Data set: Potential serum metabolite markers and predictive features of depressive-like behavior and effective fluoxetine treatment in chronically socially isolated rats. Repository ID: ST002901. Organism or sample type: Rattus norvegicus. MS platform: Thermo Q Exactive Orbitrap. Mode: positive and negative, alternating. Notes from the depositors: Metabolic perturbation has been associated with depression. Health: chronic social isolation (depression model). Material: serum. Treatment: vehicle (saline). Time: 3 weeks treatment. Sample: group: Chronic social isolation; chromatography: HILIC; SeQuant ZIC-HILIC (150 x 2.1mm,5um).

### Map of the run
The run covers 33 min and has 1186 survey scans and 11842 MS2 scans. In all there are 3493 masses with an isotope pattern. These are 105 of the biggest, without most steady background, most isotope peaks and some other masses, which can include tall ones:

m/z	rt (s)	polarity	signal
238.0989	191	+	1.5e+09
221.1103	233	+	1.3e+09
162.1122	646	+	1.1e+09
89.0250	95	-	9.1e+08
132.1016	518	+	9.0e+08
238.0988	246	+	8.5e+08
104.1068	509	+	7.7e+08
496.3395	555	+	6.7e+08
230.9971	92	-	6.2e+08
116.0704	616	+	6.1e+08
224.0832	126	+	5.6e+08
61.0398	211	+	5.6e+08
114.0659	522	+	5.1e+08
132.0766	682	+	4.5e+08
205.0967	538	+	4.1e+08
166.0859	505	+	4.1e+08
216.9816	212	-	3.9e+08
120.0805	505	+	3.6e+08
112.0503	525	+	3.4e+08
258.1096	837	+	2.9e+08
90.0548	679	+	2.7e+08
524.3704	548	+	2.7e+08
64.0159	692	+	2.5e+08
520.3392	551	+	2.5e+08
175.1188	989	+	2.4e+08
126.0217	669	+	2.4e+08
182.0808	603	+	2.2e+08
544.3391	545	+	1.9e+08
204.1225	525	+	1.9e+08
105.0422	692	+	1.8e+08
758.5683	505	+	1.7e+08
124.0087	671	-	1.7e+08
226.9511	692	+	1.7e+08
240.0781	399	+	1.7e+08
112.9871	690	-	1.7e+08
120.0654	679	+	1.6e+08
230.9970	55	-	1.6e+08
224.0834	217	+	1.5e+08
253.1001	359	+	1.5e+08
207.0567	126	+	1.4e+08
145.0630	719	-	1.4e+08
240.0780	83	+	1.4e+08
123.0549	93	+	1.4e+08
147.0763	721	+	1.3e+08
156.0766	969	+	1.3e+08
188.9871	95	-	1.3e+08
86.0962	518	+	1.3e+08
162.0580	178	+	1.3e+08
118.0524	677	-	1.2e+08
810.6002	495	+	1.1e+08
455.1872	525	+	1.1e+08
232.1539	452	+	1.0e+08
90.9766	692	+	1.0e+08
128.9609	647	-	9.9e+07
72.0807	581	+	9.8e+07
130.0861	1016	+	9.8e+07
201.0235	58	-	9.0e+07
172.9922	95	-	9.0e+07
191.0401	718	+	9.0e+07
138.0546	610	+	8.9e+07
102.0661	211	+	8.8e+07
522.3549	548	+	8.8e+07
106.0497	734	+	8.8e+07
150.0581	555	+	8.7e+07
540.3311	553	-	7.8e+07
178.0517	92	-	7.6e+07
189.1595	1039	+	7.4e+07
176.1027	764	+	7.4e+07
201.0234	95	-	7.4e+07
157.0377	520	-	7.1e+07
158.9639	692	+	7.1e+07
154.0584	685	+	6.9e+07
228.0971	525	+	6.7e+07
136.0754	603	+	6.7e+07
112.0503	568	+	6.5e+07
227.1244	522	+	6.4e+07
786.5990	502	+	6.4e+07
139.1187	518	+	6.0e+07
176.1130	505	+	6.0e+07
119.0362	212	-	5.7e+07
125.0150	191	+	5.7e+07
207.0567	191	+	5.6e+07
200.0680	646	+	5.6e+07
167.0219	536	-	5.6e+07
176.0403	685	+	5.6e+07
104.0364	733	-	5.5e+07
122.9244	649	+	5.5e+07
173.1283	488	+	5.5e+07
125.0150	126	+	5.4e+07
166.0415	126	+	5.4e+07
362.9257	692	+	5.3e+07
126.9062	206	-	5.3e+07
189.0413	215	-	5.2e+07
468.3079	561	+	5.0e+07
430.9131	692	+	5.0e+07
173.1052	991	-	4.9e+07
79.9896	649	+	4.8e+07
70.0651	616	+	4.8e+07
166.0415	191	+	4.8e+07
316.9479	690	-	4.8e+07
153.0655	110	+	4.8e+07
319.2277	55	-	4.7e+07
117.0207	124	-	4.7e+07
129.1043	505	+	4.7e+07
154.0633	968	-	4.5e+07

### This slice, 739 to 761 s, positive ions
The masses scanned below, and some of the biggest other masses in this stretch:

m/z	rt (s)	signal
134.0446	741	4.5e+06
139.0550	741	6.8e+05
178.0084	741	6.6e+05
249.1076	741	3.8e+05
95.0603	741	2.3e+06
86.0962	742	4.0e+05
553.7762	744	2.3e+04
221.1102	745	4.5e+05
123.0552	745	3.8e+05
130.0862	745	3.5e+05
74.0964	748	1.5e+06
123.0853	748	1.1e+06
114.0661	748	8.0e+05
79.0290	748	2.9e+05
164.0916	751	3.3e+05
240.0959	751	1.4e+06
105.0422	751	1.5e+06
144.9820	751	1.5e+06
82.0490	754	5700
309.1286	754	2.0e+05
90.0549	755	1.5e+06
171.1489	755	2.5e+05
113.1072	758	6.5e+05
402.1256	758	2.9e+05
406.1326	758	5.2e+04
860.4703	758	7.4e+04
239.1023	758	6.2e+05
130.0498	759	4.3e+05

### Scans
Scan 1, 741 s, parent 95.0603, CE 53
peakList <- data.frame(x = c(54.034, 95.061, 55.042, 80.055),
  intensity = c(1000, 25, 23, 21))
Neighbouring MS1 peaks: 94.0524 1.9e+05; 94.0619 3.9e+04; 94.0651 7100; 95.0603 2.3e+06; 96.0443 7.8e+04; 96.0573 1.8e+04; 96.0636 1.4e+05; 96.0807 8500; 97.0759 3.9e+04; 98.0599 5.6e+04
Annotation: The ion is C5H7N2+.
Fragment ions:
- 95.061: C5H7N2+ precursor
- 54.034: C3H4N+

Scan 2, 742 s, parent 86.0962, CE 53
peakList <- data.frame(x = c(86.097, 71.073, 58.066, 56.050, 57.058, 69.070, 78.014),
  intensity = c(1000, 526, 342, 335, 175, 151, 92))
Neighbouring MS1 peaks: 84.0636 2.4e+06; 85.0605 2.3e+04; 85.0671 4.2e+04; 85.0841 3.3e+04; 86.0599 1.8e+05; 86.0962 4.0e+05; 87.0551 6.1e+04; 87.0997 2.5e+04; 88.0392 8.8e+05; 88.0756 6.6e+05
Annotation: The ion is C5H12N+.
Fragment ions:
- 86.097: C5H12N+ precursor
- 69.070: C5H9+
- 58.066: C3H8N+
- 56.050: C3H6N+

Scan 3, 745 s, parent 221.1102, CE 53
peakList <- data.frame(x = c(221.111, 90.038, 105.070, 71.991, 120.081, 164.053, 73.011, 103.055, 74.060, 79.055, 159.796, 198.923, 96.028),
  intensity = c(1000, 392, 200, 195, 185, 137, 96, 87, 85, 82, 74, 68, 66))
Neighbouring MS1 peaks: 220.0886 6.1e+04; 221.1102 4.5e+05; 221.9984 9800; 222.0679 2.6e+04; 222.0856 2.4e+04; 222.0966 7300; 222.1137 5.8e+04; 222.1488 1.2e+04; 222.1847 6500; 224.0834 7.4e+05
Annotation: [M+H]+ of C12H16N2S: Xylazine, Cc1cccc(C)c1NC1=NCCCS1, or an isomer much like it. Likely class: Benzene and substituted derivatives.
Fragment ions:
- 221.111: C12H17N2S+ precursor
- 164.053: C9H10NS+
- 120.081: C8H10N+
- 105.070: C8H9+
- 103.055: C8H7+
- 90.038: C3H8NS+
- 79.055: C6H7+
- 73.011: C3H5S+
- 71.991: C2H2NS+
Structure candidates for C12H16N2S [M+H]+, most likely first:
- Xylazine, Cc1cccc(C)c1NC1=NCCCS1, p=0.50
- other, p=0.50

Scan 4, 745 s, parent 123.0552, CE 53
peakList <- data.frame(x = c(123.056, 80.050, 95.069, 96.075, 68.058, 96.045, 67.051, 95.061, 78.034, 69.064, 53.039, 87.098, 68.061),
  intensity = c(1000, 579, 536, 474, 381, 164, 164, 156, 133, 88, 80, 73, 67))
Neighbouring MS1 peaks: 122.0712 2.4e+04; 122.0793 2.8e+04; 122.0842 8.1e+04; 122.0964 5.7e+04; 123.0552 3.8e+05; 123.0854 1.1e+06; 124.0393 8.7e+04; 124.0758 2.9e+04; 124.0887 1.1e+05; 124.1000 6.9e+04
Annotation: [M+H]+ of C6H6N2O: Nicotinamide, NC(=O)c1cccnc1. The spectrum may be mixed.

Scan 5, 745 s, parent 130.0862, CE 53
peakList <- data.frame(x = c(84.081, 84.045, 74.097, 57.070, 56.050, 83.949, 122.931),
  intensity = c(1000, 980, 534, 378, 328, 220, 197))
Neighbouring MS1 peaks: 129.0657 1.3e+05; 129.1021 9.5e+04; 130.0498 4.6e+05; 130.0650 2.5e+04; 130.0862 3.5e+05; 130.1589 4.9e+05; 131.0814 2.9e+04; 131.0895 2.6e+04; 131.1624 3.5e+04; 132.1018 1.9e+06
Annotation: Ion C6H12NO2+, likely [M+H]+ of C6H11NO2; structure open. Likely class: Carboxylic acids and derivatives.
Fragment ions:
- 84.081: C5H10N+
- 84.045: C4H6NO+
- 74.097: C4H12N+
- 57.070: C4H9+
- 56.050: C3H6N+

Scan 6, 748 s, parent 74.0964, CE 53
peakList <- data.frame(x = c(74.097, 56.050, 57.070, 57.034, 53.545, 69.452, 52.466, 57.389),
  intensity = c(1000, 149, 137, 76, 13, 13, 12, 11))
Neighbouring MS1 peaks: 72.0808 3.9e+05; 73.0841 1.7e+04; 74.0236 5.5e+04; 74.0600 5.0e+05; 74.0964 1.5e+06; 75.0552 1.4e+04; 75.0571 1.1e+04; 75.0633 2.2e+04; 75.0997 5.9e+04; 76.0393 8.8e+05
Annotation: Best ion formula, uncertain: C4H12N+.

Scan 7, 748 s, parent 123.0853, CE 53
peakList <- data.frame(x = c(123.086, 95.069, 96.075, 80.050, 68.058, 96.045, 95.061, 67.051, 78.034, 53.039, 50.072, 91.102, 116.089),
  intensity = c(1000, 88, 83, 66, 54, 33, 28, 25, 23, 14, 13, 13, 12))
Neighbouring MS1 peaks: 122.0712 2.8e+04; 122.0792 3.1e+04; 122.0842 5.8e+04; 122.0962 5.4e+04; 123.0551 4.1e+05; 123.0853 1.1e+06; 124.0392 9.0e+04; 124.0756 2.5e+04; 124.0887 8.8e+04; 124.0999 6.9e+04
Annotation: Losses from the precursor: HCN to 96.075. No confident formula. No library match.

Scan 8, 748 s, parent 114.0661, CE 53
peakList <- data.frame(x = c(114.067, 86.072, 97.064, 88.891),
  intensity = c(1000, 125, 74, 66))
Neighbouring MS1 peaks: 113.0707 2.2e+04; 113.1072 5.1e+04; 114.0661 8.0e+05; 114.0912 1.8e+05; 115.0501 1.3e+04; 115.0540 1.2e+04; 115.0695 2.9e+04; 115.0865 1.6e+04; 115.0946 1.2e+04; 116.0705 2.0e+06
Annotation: Ion C4H8N3O+, likely [M+H]+ of C4H7N3O; structure open.
Fragment ions:
- 114.067: C4H8N3O+ precursor
- 86.072: C3H8N3+
Structure candidates for C4H7N3O [M+H]+, most likely first:
- Creatinine, CN1CC(=O)NC1=N, p=0.27
- other, p=0.73

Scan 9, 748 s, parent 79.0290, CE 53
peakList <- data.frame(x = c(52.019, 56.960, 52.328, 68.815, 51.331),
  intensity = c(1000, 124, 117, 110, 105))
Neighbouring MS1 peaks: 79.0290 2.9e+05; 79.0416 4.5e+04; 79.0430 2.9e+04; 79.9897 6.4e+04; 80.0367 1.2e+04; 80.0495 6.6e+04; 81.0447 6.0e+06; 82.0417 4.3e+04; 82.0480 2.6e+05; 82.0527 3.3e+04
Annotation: Ion C4H3N2+, likely [M+H]+ of C4H2N2; structure open. A better scan would help confirm this.
Fragment ions:
- 52.019: C3H2N+

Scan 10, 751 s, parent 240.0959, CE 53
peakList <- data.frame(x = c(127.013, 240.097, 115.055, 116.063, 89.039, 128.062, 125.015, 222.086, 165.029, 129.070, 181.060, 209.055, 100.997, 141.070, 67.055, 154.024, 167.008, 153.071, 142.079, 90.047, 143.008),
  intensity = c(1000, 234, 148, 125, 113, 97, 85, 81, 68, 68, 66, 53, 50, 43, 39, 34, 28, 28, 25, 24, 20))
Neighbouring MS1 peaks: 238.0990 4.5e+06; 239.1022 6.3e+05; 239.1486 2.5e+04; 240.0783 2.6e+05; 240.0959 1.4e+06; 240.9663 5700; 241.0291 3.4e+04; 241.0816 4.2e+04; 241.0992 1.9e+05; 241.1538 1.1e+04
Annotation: The ion is C13H17ClNO+. What was isolated is the M+2 isotope of that ion.

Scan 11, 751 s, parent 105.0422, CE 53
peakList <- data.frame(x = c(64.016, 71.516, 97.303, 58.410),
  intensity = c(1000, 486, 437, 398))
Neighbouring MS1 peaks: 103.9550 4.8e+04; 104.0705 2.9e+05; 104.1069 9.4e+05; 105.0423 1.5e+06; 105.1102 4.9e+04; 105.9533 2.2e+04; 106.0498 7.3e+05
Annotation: Best ion formula, uncertain: C4H6N2Na+. Another ion of the same compound would help confirm this.

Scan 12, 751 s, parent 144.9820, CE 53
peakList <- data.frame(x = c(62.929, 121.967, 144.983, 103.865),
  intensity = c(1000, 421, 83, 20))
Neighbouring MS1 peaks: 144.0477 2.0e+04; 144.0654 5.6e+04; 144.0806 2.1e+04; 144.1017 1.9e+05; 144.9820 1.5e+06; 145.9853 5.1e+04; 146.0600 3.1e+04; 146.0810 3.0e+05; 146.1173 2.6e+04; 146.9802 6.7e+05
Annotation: Reads as inorganic or metal-containing ion. A better scan would help confirm this.

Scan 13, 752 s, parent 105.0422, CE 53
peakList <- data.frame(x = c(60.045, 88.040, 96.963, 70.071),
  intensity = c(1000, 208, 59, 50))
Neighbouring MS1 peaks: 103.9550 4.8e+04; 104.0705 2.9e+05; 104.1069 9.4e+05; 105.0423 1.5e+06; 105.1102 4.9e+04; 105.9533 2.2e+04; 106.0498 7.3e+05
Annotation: Best ion formula, uncertain: C4H6N2Na+. Another ion of the same compound would help confirm this. Some main peaks are unassigned, so the spectrum may be mixed.

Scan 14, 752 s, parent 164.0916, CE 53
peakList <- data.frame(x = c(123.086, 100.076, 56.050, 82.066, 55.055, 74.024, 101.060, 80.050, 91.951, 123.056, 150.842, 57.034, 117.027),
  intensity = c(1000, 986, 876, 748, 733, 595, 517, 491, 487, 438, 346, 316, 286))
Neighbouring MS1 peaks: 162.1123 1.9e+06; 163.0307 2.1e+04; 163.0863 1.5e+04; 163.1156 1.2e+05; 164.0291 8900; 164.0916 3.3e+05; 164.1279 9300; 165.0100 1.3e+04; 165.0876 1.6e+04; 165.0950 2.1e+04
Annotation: Ion C6H14NO4+, likely [M+H]+ of C6H13NO4; structure open.
Fragment ions:
- 101.060: C5H9O2+
- 100.076: C5H10NO+
- 82.066: C5H8N+
- 80.050: C5H6N+
- 74.024: C2H4NO2+
- 57.034: C3H5O+
- 56.050: C3H6N+
- 55.055: C4H7+
Structure candidates for C6H13NO4 [M+H]+, most likely first:
- 2-amino-5,6-dihydroxyhexanoic acid, NC(CCC(O)CO)C(=O)O, p=0.14
- 2-amino-6,6-dihydroxyhexanoic acid, NC(CCCC(O)O)C(=O)O, p=0.13
- other, p=0.73

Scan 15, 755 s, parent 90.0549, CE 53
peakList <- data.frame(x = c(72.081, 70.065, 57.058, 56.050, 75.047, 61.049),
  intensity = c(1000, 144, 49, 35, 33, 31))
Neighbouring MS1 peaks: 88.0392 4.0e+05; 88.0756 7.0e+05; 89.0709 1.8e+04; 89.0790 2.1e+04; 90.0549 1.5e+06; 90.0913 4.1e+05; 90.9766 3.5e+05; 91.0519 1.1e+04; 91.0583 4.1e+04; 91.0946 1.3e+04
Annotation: The ion is C3H8NO2+. Some main peaks are unassigned, so the spectrum may be mixed.

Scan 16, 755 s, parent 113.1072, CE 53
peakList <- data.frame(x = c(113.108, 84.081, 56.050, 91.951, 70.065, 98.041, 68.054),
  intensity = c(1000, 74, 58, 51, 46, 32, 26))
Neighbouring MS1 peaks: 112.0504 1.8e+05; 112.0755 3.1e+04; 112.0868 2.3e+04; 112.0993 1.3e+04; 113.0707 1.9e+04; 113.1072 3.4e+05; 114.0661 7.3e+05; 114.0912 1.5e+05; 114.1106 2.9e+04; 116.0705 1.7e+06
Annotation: Tentatively 1,4-Diazabicyclo[2.2.2]octane, C1CN2CCN1CC2 (C6H12N2, [M+H]+).
Fragment ions:
- 113.108: C6H13N2+ precursor
- 84.081: C5H10N+
- 70.065: C4H8N+
- 56.050: C3H6N+
Structure candidates for C6H12N2 [M+H]+, most likely first:
- 1,4-Diazabicyclo[2.2.2]octane, C1CN2CCN1CC2, p=0.51
- other, p=0.49

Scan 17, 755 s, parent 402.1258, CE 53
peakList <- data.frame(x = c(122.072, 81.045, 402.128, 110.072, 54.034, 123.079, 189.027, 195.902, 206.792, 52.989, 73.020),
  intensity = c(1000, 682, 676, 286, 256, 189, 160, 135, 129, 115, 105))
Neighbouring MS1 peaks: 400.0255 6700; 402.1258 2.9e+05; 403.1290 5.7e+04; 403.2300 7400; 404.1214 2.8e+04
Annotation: No confident formula. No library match.

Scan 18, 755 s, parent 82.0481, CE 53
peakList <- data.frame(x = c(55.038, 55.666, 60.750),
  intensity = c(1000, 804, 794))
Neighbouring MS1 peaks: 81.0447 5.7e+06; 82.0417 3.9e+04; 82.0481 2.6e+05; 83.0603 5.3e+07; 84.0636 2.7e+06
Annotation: The ion is C4H5N2+. What was isolated is the M+1 isotope of that ion.

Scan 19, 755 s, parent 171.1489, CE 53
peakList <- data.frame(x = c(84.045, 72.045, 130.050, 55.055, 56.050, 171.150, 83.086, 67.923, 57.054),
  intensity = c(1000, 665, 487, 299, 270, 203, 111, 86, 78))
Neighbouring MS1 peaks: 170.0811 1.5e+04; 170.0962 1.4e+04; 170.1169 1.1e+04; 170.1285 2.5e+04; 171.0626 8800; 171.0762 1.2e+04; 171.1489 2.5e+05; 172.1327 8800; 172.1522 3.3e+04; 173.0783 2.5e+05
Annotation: Tentatively 3-Cyclohexyl-1,1-dimethylurea, CN(C)C(=O)NC1CCCCC1 (C9H18N2O, [M+H]+).
Fragment ions:
- 171.150: C9H19N2O+ precursor
- 84.045: C4H6NO+
- 83.086: C6H11+
- 72.045: C3H6NO+
- 56.050: C3H6N+
- 55.055: C4H7+
Structure candidates for C9H18N2O [M+H]+, most likely first:
- 3-Cyclohexyl-1,1-dimethylurea, CN(C)C(=O)NC1CCCCC1, p=0.51
- other, p=0.49

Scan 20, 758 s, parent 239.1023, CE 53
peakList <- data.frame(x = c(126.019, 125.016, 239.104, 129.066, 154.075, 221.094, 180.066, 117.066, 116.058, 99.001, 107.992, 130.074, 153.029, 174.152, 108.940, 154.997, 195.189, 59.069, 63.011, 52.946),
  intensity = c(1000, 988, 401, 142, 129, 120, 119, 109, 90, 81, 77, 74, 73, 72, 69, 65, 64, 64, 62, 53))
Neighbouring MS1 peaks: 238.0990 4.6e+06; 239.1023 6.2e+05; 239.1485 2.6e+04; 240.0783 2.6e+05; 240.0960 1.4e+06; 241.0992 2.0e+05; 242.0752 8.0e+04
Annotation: The ion is C13H17ClNO+. What was isolated is the M+1 isotope of that ion.

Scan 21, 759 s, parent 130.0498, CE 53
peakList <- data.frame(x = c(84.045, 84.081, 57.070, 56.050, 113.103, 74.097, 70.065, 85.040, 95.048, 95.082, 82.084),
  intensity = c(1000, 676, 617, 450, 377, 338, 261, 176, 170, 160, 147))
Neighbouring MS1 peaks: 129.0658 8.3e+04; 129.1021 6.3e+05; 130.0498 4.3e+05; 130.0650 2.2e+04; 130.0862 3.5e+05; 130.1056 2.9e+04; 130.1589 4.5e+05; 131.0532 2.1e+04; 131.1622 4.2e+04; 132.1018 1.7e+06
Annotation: Ion C5H8NO3+, likely [M+H]+ of C5H7NO3; structure open. The spectrum may be mixed.

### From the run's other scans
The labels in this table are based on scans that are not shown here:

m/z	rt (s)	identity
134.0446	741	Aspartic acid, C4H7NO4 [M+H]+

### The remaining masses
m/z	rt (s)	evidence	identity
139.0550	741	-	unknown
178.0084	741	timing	probably [M+2Na-H]+ of the molecule that gives 134.0446 (Aspartic acid)
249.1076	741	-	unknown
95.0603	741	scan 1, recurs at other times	C5H7N2+ (perhaps background, or a peak's tail)
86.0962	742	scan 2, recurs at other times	C5H12N+ (perhaps background, or a peak's tail)
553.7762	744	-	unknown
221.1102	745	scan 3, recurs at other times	Xylazine or an isomer, C12H16N2S [M+H]+ (perhaps background, or a peak's tail)
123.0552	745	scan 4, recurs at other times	likely Nicotinamide, C6H6N2O [M+H]+ (the spectrum may be mixed) (perhaps background, or a peak's tail)
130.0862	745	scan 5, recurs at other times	probably C6H11NO2 [M+H]+ (perhaps background, or a peak's tail)
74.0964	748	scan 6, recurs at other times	tentatively C4H12N+ (perhaps background, or a peak's tail)
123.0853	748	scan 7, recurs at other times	unknown (perhaps background, or a peak's tail)
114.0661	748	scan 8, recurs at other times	probably C4H7N3O [M+H]+ (perhaps background, or a peak's tail)
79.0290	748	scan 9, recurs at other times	probably C4H2N2 [M+H]+ (perhaps background, or a peak's tail)
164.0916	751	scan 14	probably C6H13NO4 [M+H]+
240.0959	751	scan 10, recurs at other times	perhaps an isotope peak of C13H17ClNO+ (perhaps background, or a peak's tail)
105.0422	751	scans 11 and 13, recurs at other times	tentatively C4H6N2Na+ (perhaps background, or a peak's tail)
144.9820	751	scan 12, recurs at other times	probably an inorganic or metal-containing ion (perhaps background, or a peak's tail)
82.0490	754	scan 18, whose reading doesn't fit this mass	unknown
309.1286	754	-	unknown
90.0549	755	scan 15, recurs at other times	probably C3H8NO2+ (the spectrum may be mixed) (perhaps background, or a peak's tail)
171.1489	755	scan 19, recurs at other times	tentatively 3-Cyclohexyl-1,1-dimethylurea, C9H18N2O [M+H]+ (perhaps background, or a peak's tail)
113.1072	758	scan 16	tentatively 1,4-Diazabicyclo[2.2.2]octane, C6H12N2 [M+H]+, usually a lab contaminant
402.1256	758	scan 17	unknown
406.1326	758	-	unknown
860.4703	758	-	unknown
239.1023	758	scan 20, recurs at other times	perhaps an isotope peak of C13H17ClNO+ (perhaps background, or a peak's tail)
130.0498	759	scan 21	probably C5H7NO3 [M+H]+ (the spectrum may be mixed)

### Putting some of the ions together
- At 741 s, 2 masses probably come from one molecule, Aspartic acid (C4H7NO4): 134.0446 [M+H]+ and 178.0084 [M+2Na-H]+.